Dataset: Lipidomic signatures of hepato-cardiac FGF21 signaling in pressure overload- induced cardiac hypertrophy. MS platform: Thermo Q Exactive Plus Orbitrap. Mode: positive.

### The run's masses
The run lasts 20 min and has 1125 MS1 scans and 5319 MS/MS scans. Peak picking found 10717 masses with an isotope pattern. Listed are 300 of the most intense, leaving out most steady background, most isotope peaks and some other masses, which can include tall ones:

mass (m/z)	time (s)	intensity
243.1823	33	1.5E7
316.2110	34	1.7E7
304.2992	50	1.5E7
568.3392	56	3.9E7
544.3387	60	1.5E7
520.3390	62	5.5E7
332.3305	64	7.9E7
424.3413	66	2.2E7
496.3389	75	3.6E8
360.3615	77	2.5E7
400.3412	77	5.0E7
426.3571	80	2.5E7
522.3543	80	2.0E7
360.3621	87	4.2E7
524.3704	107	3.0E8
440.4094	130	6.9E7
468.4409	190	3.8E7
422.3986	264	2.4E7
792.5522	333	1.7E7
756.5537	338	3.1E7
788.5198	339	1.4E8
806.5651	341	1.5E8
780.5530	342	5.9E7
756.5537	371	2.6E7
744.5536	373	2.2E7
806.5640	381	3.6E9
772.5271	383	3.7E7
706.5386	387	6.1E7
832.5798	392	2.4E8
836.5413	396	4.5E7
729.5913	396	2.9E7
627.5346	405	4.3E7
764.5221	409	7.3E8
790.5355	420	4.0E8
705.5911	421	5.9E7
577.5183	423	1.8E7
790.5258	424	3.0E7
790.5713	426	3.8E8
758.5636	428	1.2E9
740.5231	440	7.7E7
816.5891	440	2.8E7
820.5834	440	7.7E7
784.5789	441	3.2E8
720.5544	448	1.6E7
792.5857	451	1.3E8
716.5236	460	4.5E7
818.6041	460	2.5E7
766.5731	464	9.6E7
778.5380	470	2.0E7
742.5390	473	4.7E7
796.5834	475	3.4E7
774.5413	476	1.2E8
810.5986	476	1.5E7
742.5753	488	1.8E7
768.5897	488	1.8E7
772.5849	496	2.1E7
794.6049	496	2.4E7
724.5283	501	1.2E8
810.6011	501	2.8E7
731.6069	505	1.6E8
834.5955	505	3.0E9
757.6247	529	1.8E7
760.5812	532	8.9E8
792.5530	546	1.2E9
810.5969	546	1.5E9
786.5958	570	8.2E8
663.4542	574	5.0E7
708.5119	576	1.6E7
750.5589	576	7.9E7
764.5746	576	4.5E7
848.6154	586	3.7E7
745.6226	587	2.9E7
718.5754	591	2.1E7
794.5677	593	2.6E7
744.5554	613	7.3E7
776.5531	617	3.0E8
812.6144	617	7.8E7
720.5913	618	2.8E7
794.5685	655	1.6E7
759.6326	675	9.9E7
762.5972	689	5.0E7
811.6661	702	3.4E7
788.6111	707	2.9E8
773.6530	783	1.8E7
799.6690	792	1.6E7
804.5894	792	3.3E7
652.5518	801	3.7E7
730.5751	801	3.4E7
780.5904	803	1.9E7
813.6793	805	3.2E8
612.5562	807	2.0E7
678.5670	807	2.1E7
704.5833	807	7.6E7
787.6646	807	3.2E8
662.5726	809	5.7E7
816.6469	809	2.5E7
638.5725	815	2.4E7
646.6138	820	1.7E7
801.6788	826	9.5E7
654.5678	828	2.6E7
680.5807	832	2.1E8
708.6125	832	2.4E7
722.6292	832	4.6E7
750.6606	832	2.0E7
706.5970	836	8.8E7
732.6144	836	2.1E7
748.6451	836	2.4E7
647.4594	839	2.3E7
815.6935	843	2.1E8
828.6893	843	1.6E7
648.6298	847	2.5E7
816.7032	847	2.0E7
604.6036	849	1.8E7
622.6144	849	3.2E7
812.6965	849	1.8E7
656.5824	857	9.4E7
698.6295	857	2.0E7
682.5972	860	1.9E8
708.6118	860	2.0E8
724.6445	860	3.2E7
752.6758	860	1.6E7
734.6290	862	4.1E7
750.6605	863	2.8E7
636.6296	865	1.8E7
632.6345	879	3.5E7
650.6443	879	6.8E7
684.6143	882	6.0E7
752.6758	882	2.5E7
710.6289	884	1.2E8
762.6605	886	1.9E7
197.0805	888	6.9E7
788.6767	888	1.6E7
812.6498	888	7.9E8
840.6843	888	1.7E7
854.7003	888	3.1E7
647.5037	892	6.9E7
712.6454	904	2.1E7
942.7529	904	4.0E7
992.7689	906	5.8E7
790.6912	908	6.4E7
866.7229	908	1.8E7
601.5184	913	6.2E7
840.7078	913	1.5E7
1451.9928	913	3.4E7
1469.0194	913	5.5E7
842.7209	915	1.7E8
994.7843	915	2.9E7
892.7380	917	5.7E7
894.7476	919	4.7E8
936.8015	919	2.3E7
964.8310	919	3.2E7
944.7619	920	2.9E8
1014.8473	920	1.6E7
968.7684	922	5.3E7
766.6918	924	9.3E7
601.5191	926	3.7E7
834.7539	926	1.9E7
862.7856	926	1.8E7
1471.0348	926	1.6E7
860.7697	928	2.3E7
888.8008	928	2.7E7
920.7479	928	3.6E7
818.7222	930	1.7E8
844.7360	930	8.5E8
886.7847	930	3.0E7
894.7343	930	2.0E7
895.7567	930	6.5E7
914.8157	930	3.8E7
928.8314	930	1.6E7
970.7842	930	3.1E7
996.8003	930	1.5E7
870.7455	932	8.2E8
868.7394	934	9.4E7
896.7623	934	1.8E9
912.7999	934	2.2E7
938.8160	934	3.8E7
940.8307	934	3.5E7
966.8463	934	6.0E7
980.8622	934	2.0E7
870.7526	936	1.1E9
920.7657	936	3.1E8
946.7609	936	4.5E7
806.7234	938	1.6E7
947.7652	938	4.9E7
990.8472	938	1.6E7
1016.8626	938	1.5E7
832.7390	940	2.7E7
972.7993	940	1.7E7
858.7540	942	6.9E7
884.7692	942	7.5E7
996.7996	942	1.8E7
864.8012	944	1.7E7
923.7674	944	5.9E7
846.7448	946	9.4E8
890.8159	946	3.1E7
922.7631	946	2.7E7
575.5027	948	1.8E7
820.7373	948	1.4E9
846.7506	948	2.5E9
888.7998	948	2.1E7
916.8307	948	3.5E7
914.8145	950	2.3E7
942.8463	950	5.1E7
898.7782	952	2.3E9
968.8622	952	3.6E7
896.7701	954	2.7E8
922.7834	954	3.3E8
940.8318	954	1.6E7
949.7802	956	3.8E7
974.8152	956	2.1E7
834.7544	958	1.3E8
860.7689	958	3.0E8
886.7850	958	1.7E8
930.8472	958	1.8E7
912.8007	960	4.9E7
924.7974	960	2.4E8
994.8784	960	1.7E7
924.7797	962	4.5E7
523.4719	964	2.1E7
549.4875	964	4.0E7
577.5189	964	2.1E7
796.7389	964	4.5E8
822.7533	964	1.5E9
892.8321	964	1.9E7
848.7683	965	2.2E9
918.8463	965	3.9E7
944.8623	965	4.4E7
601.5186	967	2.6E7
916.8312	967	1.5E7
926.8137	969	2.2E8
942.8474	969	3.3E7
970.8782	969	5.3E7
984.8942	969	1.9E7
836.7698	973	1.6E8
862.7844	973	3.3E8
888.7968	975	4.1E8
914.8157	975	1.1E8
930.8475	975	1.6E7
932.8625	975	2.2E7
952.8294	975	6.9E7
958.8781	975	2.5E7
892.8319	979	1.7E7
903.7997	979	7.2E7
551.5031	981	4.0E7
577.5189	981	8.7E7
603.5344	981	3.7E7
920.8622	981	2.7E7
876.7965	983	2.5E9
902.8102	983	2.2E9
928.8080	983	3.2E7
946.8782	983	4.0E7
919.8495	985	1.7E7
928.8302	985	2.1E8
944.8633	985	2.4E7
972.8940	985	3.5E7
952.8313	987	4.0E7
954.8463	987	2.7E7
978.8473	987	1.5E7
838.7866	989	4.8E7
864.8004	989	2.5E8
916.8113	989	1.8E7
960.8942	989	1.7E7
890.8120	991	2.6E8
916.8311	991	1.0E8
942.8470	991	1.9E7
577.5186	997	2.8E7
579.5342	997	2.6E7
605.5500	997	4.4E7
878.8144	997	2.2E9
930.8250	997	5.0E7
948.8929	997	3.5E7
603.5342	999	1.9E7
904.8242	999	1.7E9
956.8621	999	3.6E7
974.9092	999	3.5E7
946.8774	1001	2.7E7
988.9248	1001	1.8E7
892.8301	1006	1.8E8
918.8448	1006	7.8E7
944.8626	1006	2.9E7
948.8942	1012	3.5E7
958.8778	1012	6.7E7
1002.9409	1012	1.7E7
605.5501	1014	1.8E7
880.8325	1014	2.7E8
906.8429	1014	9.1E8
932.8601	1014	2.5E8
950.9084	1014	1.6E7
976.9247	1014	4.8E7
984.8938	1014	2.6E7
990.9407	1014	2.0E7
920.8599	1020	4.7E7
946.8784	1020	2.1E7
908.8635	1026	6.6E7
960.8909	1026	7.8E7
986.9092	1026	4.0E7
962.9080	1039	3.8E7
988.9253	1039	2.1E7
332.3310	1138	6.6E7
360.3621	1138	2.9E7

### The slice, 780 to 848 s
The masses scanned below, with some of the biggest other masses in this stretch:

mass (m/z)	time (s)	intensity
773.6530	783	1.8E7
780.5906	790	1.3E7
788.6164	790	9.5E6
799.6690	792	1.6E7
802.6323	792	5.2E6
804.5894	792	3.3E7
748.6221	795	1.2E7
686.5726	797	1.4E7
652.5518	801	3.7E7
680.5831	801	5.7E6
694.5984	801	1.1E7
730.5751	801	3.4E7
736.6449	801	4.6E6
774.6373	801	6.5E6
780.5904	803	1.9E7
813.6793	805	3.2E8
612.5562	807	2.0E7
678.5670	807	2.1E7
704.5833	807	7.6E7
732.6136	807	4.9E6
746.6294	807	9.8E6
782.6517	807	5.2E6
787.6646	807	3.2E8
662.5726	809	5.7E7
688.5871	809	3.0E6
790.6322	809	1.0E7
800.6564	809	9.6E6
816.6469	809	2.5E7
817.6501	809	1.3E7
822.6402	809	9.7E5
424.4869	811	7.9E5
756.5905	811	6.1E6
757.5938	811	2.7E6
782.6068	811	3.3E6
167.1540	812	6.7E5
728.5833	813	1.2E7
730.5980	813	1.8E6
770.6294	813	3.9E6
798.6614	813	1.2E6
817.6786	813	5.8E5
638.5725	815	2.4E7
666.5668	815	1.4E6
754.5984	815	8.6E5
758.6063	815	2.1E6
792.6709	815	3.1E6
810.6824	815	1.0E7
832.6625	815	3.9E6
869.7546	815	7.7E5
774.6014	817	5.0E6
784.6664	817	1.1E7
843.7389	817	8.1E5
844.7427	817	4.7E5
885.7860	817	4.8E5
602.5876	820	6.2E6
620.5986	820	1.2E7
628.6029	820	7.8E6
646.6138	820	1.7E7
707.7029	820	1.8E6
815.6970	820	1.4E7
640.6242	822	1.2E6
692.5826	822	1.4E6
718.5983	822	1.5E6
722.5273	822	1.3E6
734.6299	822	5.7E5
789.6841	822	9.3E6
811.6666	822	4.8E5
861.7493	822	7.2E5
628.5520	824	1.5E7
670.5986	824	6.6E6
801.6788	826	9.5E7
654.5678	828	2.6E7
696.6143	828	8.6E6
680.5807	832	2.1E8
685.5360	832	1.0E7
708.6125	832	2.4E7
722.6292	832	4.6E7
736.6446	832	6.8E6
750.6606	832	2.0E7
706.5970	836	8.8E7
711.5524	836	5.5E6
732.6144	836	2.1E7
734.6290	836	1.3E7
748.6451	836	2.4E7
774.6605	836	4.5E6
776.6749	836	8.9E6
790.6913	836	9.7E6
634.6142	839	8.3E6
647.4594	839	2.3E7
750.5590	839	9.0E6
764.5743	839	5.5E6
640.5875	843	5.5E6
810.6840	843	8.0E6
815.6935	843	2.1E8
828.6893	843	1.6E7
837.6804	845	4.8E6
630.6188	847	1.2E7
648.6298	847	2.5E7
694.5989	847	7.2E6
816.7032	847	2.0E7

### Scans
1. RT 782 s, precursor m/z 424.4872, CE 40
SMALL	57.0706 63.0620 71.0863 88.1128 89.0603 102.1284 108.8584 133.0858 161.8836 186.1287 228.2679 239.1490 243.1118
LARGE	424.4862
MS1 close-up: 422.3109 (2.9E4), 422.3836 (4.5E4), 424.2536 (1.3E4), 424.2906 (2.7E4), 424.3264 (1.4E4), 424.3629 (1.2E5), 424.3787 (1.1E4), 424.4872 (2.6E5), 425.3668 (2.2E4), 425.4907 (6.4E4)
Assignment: Ion formula C29H62N+; adduct and structure open. Confidence 0.97. Class: Organonitrogen compounds. This scan alone may not settle the call.
Possible structures (probability):
N-methyl-N-tetradecyltetradecan-1-amine, CCCCCCCCCCCCCCN(C)CCCCCCCCCCCCCC as [M+H]+: 0.09
butyl-didodecyl-methylazanium, CCCCCCCCCCCC[N+](C)(CCCC)CCCCCCCCCCCC as [M]+: 0.06
CCCCCCCCCCCCCC[N+](C)(CCCC)CCCCCCCCCC as [M]+ (in silico): 0.04
dimethyl-tetradecyl-tridecylazanium, CCCCCCCCCCCCCC[N+](C)(C)CCCCCCCCCCCCC as [M]+: 0.04
something else: 0.77
Assigned peaks:
57.0706 = C4H9+
71.0863 = C5H11+
88.1128 = C5H14N+
102.1284 = C6H16N+
228.2679 = C15H34N+ (C14H28 lost)
424.4862 = C29H62N+ (precursor)

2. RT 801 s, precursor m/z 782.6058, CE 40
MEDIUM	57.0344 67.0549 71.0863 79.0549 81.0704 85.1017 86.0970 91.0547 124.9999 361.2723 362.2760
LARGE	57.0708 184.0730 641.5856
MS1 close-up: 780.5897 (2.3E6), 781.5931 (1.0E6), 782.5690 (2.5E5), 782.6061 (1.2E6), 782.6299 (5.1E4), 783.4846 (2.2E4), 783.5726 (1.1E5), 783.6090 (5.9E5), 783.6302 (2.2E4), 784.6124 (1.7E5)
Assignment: The ion is best explained as C45H85NO7P+.
Assigned peaks:
57.0344 = C3H5O+
57.0708 = C4H9+
67.0549 = C5H7+
71.0863 = C5H11+
79.0549 = C6H7+
81.0704 = C6H9+
85.1017 = C6H13+
86.0970 = C5H12N+
91.0547 = C7H7+
124.9999 = C2H6O4P+
184.0730 = C5H15NO4P+
641.5856 = C43H77O3+ (C2H8NO4P lost)

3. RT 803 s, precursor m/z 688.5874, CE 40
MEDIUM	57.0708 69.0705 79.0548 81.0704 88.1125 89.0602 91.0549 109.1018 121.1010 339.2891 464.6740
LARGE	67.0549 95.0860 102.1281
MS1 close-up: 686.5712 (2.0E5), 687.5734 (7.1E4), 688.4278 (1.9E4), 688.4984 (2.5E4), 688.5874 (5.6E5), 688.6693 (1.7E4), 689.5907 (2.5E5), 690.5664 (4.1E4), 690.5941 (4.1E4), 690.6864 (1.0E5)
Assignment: Tentative composition C43H78NO5+. Confidence 0.67.
Assigned peaks:
57.0708 = C4H9+
67.0549 = C5H7+
69.0705 = C5H9+
79.0548 = C6H7+
81.0704 = C6H9+
91.0549 = C7H7+
95.0860 = C7H11+
109.1018 = C8H13+
121.1010 = C9H13+
339.2891 = C21H39O3+

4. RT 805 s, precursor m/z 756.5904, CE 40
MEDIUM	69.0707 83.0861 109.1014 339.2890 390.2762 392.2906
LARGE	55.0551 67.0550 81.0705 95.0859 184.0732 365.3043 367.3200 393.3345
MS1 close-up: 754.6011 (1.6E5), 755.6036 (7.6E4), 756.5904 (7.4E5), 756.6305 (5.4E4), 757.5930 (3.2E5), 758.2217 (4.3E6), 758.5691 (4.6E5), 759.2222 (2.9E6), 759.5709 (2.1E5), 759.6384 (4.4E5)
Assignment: Ion formula C43H83NO7P+; adduct and structure open. Confidence 0.99. Class: Glycerophospholipids.
Assigned peaks:
55.0551 = C4H7+
67.0550 = C5H7+
69.0707 = C5H9+
81.0705 = C6H9+
83.0861 = C6H11+
95.0859 = C7H11+
109.1014 = C8H13+
184.0732 = C5H15NO4P+
339.2890 = C21H39O3+
365.3043 = C23H41O3+
367.3200 = C23H43O3+
390.2762 = C20H41NO4P+

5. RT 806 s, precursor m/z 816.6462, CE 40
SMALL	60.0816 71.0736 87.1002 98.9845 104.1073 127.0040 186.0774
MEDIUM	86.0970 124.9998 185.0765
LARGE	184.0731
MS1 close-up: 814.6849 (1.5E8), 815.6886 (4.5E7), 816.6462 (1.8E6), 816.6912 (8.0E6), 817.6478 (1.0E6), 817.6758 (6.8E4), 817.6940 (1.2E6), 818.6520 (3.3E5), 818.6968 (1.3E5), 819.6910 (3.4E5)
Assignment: Lipid PC 38:1 (C46H90NO8P, [M+H]+); chains and positions are not fixed. Confidence 0.99.
Assigned peaks:
60.0816 = C3H10N+
86.0970 = C5H12N+
98.9845 = H4O4P+
124.9998 = C2H6O4P+
184.0731 = C5H15NO4P+

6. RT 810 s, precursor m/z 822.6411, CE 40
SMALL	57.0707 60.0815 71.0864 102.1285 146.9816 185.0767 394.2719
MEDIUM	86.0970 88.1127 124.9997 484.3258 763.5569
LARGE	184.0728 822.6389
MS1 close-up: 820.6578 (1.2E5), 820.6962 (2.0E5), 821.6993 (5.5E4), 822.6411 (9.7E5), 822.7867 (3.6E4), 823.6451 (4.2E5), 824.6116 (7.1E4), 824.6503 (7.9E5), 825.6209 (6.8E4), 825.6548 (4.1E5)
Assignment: Probably PC O-40:5, C48H88NO7P, as [M+H]+. Confidence 0.83.
Assigned peaks:
57.0707 = C4H9+
60.0815 = C3H10N+
71.0864 = C5H11+
86.0970 = C5H12N+
88.1127 = C5H14N+
102.1285 = C6H16N+
124.9997 = C2H6O4P+
184.0728 = C5H15NO4P+
394.2719 = C19H41NO5P+
822.6389 = C48H89NO7P+ (precursor)

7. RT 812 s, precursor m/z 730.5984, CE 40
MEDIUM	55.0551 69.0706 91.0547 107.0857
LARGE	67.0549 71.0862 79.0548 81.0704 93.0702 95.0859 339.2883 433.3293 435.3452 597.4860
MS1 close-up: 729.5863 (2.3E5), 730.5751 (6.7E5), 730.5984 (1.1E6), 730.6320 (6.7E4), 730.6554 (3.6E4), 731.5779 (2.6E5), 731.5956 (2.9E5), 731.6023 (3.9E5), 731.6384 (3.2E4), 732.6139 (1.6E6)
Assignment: Lipid: TG 42:5 (C45H76O6, [M+NH4]+).
Assigned peaks:
55.0551 = C4H7+
67.0549 = C5H7+
69.0706 = C5H9+
71.0862 = C5H11+
79.0548 = C6H7+
81.0704 = C6H9+
91.0547 = C7H7+
93.0702 = C7H9+
95.0859 = C7H11+
107.0857 = C8H11+
597.4860 = C39H65O4+ (C6H15NO2 lost)

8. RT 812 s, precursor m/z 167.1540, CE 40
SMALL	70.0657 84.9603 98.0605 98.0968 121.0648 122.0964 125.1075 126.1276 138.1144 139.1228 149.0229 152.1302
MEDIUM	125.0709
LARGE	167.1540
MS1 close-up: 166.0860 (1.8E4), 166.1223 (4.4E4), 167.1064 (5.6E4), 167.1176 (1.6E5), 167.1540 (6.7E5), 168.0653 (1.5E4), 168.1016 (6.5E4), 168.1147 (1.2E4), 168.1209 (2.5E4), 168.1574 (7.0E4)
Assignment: Tentative composition C10H19N2+.

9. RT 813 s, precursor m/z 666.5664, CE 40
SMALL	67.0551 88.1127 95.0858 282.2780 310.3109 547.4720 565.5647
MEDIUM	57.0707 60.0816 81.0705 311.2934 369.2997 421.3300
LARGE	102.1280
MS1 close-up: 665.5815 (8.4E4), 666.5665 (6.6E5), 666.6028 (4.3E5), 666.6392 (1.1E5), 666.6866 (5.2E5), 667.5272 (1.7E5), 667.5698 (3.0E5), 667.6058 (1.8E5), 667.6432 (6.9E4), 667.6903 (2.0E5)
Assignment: Tentative composition C40H76NO6+. Confidence 0.57. The spectrum may be mixed.
Assigned peaks:
57.0707 = C4H9+
60.0816 = C3H10N+
67.0551 = C5H7+
81.0705 = C6H9+
88.1127 = C5H14N+
95.0858 = C7H11+
102.1280 = C6H16N+
310.3109 = C20H40NO+
369.2997 = C22H41O4+
421.3300 = C26H45O4+
547.4720 = C35H63O4+ (C5H13NO2 lost)

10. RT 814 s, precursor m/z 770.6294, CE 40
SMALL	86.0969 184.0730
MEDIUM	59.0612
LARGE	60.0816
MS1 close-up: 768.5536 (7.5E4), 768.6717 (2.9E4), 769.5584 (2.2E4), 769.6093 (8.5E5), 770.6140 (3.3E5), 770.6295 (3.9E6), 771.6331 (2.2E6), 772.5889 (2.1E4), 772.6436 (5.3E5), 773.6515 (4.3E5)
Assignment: Low-mass fragments fit 60.0816 C3H10N+, 59.0612 C2H7N2+.

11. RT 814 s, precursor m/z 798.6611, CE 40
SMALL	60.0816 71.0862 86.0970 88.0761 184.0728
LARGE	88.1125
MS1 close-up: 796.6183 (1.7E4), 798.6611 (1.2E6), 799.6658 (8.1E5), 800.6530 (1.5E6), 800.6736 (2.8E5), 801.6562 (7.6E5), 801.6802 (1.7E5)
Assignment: Low-mass fragments fit 88.1125 C5H14N+, 71.0862 C5H11+.

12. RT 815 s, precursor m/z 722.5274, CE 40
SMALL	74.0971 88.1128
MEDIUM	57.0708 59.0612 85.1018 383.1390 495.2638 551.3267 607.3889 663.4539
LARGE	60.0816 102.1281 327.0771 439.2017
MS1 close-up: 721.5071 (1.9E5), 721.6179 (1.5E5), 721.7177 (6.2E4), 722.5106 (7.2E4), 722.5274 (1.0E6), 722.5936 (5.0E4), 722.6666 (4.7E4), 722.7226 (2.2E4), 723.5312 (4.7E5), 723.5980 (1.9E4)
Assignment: Precursor loses C3H9N to 663.4539. Low-mass fragments fit 102.1281 C6H16N+, 88.1128 C5H14N+, 85.1018 C6H13+, 74.0971 C4H12N+, 60.0816 C3H10N+, 59.0612 C2H7N2+, 57.0708 C4H9+.

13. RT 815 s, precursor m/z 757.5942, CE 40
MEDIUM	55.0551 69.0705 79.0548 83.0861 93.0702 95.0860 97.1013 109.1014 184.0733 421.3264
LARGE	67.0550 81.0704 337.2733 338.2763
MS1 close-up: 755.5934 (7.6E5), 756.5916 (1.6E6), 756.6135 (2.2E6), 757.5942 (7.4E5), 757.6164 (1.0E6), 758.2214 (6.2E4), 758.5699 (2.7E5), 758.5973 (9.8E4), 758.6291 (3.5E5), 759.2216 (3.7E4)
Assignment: Ion formula C43H83NO7P+; adduct and structure open. Confidence 0.92. Class: Glycerophospholipids. The selected precursor is its M+1 isotope peak. The spectrum may be mixed.

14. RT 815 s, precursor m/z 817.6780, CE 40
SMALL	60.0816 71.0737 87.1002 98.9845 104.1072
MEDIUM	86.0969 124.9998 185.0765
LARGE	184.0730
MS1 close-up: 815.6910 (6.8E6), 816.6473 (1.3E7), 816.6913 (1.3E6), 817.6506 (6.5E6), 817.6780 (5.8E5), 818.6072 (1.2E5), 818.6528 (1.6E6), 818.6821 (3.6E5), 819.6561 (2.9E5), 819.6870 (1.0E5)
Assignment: A weak lead: PC O-38:2, C46H90NO7P, [M+NH4]+. Another ion of the same compound would help confirm this. Confidence 0.54. The spectrum may be mixed.
Assigned peaks:
60.0816 = C3H10N+
86.0969 = C5H12N+
124.9998 = C2H6O4P+
184.0730 = C5H15NO4P+

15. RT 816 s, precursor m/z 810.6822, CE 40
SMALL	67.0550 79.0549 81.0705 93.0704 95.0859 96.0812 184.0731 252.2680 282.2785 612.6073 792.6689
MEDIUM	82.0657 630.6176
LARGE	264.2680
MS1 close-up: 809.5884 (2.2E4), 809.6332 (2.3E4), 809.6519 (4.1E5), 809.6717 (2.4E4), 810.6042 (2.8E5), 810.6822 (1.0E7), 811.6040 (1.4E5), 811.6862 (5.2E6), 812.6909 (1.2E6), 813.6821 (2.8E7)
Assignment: Lipid: HexCer 18:1;O2/24:1 (C48H91NO8, [M+H]+).
Assigned peaks:
67.0550 = C5H7+
82.0657 = C5H8N+
252.2680 = C17H34N+
264.2680 = C18H34N+
282.2785 = C18H36NO+
630.6176 = C42H80NO2+ (C6H12O6 lost)
792.6689 = C48H90NO7+ (H2O lost)

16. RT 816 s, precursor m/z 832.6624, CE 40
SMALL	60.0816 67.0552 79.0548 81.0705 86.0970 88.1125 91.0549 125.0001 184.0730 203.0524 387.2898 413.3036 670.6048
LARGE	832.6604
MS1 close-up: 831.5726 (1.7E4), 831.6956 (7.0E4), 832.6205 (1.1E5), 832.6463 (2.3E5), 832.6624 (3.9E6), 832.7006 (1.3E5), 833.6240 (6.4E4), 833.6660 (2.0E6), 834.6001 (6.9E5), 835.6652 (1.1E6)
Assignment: Elutes with scan 15, and the two masses fit one molecule, C48H91NO8, as [M+H]+ there and [M+Na]+ here. From this scan alone: Low-mass fragments fit 91.0549 C7H7+, 88.1125 C5H14N+, 86.0970 C5H12N+, 81.0705 C6H9+, 79.0548 C6H7+, 67.0552 C5H7+, 60.0816 C3H10N+.

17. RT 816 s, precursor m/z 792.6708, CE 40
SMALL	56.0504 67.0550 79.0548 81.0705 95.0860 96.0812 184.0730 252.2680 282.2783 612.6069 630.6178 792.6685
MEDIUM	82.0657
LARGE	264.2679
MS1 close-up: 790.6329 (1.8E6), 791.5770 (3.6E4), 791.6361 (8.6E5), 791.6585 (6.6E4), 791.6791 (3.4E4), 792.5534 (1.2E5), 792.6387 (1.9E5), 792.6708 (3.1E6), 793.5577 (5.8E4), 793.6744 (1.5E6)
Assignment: Comes out with scan 15, and the two masses fit one molecule, C48H91NO8, as [M+H]+ there and [M+H-H2O]+ here. Probably HexCer 42:2;O2, C48H91NO8, as [M+H-H2O]+. Confidence 0.78.
Assigned peaks:
67.0550 = C5H7+
82.0657 = C5H8N+
252.2680 = C17H34N+
264.2679 = C18H34N+
282.2783 = C18H36NO+
630.6178 = C42H80NO2+ (C6H10O5 lost)
792.6685 = C48H90NO7+ (precursor)

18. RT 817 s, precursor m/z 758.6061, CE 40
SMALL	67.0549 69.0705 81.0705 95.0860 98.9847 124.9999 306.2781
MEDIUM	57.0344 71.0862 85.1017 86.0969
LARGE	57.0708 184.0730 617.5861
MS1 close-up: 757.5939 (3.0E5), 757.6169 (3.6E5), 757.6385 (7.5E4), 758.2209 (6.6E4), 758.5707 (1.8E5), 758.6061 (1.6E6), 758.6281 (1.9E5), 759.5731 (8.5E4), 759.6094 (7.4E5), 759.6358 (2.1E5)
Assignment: Formula candidates: C43H85NO7P+ 0.88. Top candidate: [M+H]+ of C43H84NO7P. If C43H85NO7P+: fragments: 617.5861 C41H77O3+, 184.0730 C5H15NO4P+, 124.9999 C2H6O4P+, 86.0969 C5H12N+, 85.1017 C6H13+, 81.0705 C6H9+, 71.0862 C5H11+, 69.0705 C5H9+, 67.0549 C5H7+, 57.0708 C4H9+, 57.0344 C3H5O+.

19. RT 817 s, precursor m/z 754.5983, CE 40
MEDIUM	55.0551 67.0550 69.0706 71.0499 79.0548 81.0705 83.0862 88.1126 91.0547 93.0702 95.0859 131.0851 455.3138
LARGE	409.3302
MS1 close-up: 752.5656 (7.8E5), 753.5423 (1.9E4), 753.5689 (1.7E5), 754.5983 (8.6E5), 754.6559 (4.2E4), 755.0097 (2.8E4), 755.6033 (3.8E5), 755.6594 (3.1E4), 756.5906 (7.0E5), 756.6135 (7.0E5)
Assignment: The ion is best explained as C47H80NO6+.
Assigned peaks:
55.0551 = C4H7+
67.0550 = C5H7+
69.0706 = C5H9+
71.0499 = C4H7O+
79.0548 = C6H7+
81.0705 = C6H9+
83.0862 = C6H11+
88.1126 = C5H14N+
91.0547 = C7H7+
93.0702 = C7H9+
95.0859 = C7H11+
131.0851 = C10H11+
409.3302 = C25H45O4+

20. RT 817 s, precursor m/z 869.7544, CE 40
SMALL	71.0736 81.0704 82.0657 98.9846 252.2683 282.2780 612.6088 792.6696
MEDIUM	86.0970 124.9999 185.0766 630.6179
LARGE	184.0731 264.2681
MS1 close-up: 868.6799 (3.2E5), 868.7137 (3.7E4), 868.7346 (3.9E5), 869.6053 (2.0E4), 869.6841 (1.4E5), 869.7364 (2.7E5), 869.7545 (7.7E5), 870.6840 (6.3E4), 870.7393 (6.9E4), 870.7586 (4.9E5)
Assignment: Low-mass fragments fit 86.0970 C5H12N+, 82.0657 C5H8N+.

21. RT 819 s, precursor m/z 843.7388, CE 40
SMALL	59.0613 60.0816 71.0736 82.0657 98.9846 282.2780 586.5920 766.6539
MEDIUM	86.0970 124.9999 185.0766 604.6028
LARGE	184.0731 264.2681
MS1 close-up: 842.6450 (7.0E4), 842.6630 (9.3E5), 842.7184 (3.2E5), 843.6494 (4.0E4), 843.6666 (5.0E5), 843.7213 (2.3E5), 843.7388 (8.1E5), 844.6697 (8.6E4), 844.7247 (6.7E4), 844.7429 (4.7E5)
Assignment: Low-mass fragments fit 86.0970 C5H12N+, 82.0657 C5H8N+, 60.0816 C3H10N+, 59.0613 C2H7N2+.

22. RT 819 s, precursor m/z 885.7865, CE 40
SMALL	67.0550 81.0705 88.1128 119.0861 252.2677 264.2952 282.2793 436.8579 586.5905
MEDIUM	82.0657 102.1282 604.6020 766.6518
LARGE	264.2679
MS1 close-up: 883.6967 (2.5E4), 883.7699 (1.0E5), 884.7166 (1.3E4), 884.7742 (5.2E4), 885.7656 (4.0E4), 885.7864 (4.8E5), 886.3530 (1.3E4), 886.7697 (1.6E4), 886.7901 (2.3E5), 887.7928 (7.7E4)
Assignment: Likely formula C52H101NO8 ([M+NH4]+, ion C52H105N2O8+). Confidence 0.72. Class: Sphingolipids.
Assigned peaks:
81.0705 = C6H9+
82.0657 = C5H8N+
88.1128 = C5H14N+
102.1282 = C6H16N+
264.2679 = C18H34N+
282.2793 = C18H36NO+
604.6020 = C40H78NO2+

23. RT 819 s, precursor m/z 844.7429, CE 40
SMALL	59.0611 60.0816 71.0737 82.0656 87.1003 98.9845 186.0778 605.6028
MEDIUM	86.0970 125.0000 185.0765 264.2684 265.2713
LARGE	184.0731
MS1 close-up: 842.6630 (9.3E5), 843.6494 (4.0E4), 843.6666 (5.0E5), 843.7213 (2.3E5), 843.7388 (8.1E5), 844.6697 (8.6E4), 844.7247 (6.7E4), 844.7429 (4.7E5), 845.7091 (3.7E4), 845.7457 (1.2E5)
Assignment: Low-mass fragments fit 86.0970 C5H12N+, 82.0656 C5H8N+, 60.0816 C3H10N+.

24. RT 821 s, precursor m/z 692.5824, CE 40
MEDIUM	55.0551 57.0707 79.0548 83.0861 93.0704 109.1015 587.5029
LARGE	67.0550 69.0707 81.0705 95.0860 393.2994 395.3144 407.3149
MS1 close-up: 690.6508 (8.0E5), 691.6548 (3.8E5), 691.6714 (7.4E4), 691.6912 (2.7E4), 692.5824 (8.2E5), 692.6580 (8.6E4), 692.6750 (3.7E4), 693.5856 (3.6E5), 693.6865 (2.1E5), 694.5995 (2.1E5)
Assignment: Tentative composition C42H78NO6+.
Assigned peaks:
55.0551 = C4H7+
57.0707 = C4H9+
67.0550 = C5H7+
69.0707 = C5H9+
79.0548 = C6H7+
81.0705 = C6H9+
83.0861 = C6H11+
93.0704 = C7H9+
95.0860 = C7H11+
109.1015 = C8H13+
393.2994 = C24H41O4+
407.3149 = C25H43O4+
587.5029 = C38H67O4+ (C4H11NO2 lost)

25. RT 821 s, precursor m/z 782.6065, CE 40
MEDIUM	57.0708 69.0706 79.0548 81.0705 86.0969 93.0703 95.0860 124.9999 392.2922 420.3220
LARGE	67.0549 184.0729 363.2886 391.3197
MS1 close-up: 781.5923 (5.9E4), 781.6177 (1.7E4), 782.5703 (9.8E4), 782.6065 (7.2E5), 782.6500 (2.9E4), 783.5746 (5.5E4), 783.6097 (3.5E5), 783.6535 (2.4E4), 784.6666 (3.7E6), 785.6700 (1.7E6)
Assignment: Tentative composition C45H85NO7P+. Confidence 0.53.
Assigned peaks:
57.0708 = C4H9+
67.0549 = C5H7+
69.0706 = C5H9+
79.0548 = C6H7+
81.0705 = C6H9+
86.0969 = C5H12N+
93.0703 = C7H9+
95.0860 = C7H11+
124.9999 = C2H6O4P+
184.0729 = C5H15NO4P+
363.2886 = C23H39O3+
391.3197 = C25H43O3+
392.2922 = C20H43NO4P+

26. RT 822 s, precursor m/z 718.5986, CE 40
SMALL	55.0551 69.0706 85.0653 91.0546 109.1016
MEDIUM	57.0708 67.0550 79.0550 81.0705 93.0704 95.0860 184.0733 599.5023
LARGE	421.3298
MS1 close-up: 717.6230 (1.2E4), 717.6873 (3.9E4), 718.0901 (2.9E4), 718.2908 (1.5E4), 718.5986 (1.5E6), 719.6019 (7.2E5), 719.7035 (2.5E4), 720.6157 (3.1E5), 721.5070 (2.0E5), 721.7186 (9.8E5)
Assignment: Low-mass fragments fit 109.1016 C8H13+, 95.0860 C7H11+, 93.0704 C7H9+, 91.0546 C7H7+, 85.0653 C5H9O+, 81.0705 C6H9+, 79.0550 C6H7+, 69.0706 C5H9+, 67.0550 C5H7+, 57.0708 C4H9+, 55.0551 C4H7+.

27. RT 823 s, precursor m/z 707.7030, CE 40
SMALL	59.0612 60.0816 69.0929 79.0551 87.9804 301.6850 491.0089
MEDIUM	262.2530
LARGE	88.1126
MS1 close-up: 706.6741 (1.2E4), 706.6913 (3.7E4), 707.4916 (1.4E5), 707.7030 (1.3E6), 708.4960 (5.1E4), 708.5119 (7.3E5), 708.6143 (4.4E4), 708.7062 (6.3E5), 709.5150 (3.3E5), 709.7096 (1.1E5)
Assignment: Formula candidates: C45H91N2O3+ 0.51. Top candidate: [M+H]+ of C45H90N2O3. If C45H91N2O3+: peaks explained: 262.2530 C18H32N+, 88.1126 C5H14N+, 60.0816 C3H10N+, 59.0612 C2H7N2+.

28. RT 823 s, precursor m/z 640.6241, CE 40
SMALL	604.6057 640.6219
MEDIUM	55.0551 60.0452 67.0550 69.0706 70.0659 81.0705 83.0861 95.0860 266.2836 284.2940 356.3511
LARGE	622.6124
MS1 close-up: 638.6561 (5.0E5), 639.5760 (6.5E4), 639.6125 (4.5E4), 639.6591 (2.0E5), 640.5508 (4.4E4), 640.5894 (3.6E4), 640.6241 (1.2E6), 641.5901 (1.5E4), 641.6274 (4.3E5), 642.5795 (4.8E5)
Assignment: Ion formula C40H82NO4+; adduct and structure open. Confidence 1.00. Class: Sphingolipids.
Assigned peaks:
55.0551 = C4H7+
60.0452 = C2H6NO+
67.0550 = C5H7+
69.0706 = C5H9+
70.0659 = C4H8N+
81.0705 = C6H9+
83.0861 = C6H11+
95.0860 = C7H11+
266.2836 = C18H36N+
284.2940 = C18H38NO+
604.6057 = C40H78NO2+ (2 H2O lost)
622.6124 = C40H80NO3+ (H2O lost)
640.6219 = C40H82NO4+ (precursor)

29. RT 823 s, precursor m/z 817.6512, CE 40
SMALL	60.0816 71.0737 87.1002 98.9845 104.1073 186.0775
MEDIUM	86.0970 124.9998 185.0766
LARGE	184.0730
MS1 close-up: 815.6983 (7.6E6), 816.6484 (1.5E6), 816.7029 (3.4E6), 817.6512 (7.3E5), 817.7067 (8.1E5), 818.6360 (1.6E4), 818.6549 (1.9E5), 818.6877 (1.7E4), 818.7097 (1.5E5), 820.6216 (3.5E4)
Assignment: Lipid PC 38:1 (C46H90NO8P, [M+H]+); chains and positions are not fixed. The selected precursor is its M+1 isotope peak. Confidence 0.92. The spectrum may be mixed.

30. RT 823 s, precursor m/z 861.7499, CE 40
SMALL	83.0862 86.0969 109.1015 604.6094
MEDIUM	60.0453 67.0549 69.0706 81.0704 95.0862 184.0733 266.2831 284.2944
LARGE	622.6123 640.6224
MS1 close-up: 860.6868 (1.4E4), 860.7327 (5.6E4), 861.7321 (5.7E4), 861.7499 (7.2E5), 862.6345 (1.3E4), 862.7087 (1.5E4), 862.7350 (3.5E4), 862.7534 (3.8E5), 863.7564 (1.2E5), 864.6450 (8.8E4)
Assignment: Low-mass fragments fit 109.1015 C8H13+, 95.0862 C7H11+, 86.0969 C5H12N+, 83.0862 C6H11+, 81.0704 C6H9+, 69.0706 C5H9+, 67.0549 C5H7+, 60.0453 C2H6NO+.

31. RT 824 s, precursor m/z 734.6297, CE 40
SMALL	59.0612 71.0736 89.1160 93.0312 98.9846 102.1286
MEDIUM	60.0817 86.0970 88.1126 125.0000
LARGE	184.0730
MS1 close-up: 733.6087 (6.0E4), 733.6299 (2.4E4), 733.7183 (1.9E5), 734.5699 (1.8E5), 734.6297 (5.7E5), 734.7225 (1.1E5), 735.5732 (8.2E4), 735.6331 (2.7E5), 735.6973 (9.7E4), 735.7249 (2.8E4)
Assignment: Low-mass fragments fit 88.1126 C5H14N+, 86.0970 C5H12N+, 60.0817 C3H10N+.

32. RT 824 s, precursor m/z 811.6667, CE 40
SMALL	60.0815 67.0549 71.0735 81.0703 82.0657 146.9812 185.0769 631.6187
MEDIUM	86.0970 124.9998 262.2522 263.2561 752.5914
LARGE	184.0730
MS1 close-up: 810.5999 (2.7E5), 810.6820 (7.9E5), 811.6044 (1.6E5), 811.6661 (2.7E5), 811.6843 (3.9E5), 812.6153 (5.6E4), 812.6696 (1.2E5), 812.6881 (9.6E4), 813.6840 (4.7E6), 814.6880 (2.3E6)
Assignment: Probably SM 42:3;O2, C47H91N2O6P, as [M+H]+. Confidence 0.71. The spectrum may be mixed.
Assigned peaks:
60.0815 = C3H10N+
67.0549 = C5H7+
81.0703 = C6H9+
82.0657 = C5H8N+
86.0970 = C5H12N+
124.9998 = C2H6O4P+
184.0730 = C5H15NO4P+
262.2522 = C18H32N+

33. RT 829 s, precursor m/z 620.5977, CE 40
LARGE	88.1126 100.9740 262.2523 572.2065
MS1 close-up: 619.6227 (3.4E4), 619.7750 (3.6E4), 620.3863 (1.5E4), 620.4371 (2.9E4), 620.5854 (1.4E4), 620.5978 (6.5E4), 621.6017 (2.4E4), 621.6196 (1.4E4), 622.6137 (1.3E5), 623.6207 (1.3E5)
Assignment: Tentative composition C40H78NO3+. Confidence 0.64.
Assigned peaks:
88.1126 = C5H14N+
262.2523 = C18H32N+

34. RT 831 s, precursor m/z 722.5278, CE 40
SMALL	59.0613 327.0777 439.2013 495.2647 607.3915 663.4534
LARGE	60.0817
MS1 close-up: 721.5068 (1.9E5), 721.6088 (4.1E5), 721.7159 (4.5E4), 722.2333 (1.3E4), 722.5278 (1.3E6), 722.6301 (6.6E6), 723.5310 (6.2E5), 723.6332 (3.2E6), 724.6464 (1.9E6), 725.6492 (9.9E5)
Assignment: Low-mass fragments fit 60.0817 C3H10N+, 59.0613 C2H7N2+. The spectrum may be mixed.

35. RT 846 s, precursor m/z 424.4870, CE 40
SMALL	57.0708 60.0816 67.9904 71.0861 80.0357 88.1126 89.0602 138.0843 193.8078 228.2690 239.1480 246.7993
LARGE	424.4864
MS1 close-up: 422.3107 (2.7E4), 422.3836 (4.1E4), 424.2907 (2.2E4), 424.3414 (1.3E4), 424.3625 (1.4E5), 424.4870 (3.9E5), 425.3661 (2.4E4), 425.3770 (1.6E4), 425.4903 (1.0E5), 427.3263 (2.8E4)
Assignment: Ion formula C29H62N+; adduct and structure open. Confidence 0.97. Class: Organonitrogen compounds. This scan alone may not settle the call.
Possible structures (probability):
N-methyl-N-tetradecyltetradecan-1-amine, CCCCCCCCCCCCCCN(C)CCCCCCCCCCCCCC as [M+H]+: 0.09
butyl-didodecyl-methylazanium, CCCCCCCCCCCC[N+](C)(CCCC)CCCCCCCCCCCC as [M]+: 0.06
CCCCCCCCCCCCCC[N+](C)(CCCC)CCCCCCCCCC as [M]+ (in silico): 0.04
dimethyl-tetradecyl-tridecylazanium, CCCCCCCCCCCCCC[N+](C)(C)CCCCCCCCCCCCC as [M]+: 0.04
something else: 0.77
Assigned peaks:
57.0708 = C4H9+
60.0816 = C3H10N+
71.0861 = C5H11+
88.1126 = C5H14N+
228.2690 = C15H34N+ (C14H28 lost)
424.4864 = C29H62N+ (precursor)

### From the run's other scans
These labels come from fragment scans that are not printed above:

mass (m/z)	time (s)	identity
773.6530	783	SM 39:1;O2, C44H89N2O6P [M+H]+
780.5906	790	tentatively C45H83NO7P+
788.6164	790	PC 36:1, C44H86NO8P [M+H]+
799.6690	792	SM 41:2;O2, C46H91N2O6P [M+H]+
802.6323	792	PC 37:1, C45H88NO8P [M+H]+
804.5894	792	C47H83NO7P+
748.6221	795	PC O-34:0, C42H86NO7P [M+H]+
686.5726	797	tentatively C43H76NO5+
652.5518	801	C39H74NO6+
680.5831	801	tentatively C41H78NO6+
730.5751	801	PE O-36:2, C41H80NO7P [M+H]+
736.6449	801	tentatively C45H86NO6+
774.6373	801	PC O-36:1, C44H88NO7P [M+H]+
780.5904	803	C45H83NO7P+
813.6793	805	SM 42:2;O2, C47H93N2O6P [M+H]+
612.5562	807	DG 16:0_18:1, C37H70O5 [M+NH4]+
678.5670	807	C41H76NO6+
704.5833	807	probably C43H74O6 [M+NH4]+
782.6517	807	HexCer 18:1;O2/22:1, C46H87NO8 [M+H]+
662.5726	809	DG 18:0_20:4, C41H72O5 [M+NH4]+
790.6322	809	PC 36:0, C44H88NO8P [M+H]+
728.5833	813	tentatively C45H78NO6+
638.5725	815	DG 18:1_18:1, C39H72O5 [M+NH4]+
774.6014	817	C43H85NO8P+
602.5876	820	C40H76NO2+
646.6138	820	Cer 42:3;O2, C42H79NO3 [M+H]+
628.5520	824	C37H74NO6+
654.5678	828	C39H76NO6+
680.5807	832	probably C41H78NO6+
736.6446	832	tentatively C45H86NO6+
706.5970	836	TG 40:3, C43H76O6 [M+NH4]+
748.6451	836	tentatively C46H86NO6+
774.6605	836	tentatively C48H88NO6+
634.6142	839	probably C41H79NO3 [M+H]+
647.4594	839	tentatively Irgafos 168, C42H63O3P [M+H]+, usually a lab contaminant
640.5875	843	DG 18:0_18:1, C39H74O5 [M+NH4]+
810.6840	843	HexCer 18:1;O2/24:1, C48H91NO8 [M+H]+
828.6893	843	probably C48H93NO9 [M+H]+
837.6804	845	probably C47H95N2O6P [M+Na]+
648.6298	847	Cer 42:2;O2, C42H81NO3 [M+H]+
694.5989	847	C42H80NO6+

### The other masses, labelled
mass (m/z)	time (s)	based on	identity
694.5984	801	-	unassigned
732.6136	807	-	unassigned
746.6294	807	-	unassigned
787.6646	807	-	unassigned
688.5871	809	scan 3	tentatively C43H78NO5+
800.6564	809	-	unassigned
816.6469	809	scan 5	PC 38:1, C46H90NO8P [M+H]+
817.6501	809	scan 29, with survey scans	probably an isotope peak of 816.6469
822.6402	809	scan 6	likely PC O-40:5, C48H88NO7P [M+H]+
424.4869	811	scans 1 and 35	probably C29H62N+
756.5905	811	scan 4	C43H83NO7P+
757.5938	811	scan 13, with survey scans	probably an isotope peak of 756.5905
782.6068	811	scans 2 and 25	C45H85NO7P+
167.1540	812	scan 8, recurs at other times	tentatively C10H19N2+ (perhaps background, or a peak's tail)
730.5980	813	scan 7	TG 42:5, C45H76O6 [M+NH4]+
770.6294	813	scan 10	unassigned
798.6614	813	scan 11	unassigned
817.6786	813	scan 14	tentatively PC O-38:2, C46H90NO7P [M+NH4]+ (the spectrum may be mixed)
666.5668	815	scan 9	tentatively C40H76NO6+ (the spectrum may be mixed)
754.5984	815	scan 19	C47H80NO6+
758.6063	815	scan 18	unassigned
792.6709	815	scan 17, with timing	probably [M+H-H2O]+ of the molecule that gives 810.6824 (HexCer 18:1;O2/24:1)
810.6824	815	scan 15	HexCer 18:1;O2/24:1, C48H91NO8 [M+H]+
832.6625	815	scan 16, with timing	probably [M+Na]+ of the molecule that gives 810.6824 (HexCer 18:1;O2/24:1)
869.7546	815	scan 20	unassigned
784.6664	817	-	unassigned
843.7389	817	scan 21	unassigned
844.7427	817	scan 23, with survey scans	probably an isotope peak of 843.7389
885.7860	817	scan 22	probably C52H101NO8 [M+NH4]+
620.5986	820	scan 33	tentatively C40H78NO3+
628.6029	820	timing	probably [M+H-H2O]+ of the molecule that gives 646.6138 (Cer 42:3;O2)
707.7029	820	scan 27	unassigned
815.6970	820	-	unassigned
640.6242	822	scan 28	C40H82NO4+
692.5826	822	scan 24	tentatively C42H78NO6+
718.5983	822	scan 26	unassigned
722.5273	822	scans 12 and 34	unassigned
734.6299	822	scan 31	unassigned
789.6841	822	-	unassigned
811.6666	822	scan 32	likely SM 42:3;O2, C47H91N2O6P [M+H]+ (the spectrum may be mixed)
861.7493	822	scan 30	unassigned
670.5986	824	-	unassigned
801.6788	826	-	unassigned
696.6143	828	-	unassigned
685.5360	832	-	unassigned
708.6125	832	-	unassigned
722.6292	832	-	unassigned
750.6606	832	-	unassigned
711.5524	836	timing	probably [M+Na]+ of the molecule that gives 706.5970 (TG 40:3)
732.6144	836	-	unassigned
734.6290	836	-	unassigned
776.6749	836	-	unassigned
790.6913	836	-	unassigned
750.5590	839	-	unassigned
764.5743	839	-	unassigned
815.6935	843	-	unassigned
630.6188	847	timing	probably [M+H-H2O]+ of the molecule that gives 648.6298 (Cer 42:2;O2)
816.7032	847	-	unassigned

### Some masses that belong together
- At 815 s, 3 masses probably come from one molecule, HexCer 18:1;O2/24:1 (C48H91NO8): 810.6824 [M+H]+, 832.6625 [M+Na]+ and 792.6709 [M+H-H2O]+.
- At 820 s, 2 masses probably come from one molecule, Cer 42:3;O2 (C42H79NO3): 646.6138 [M+H]+ and 628.6029 [M+H-H2O]+.
- At 836 s, 2 masses probably come from one molecule, TG 40:3 (C43H76O6): 706.5970 [M+NH4]+ and 711.5524 [M+Na]+.
- At 847 s, 2 masses probably come from one molecule, Cer 42:2;O2 (C42H81NO3): 648.6298 [M+H]+ and 630.6188 [M+H-H2O]+.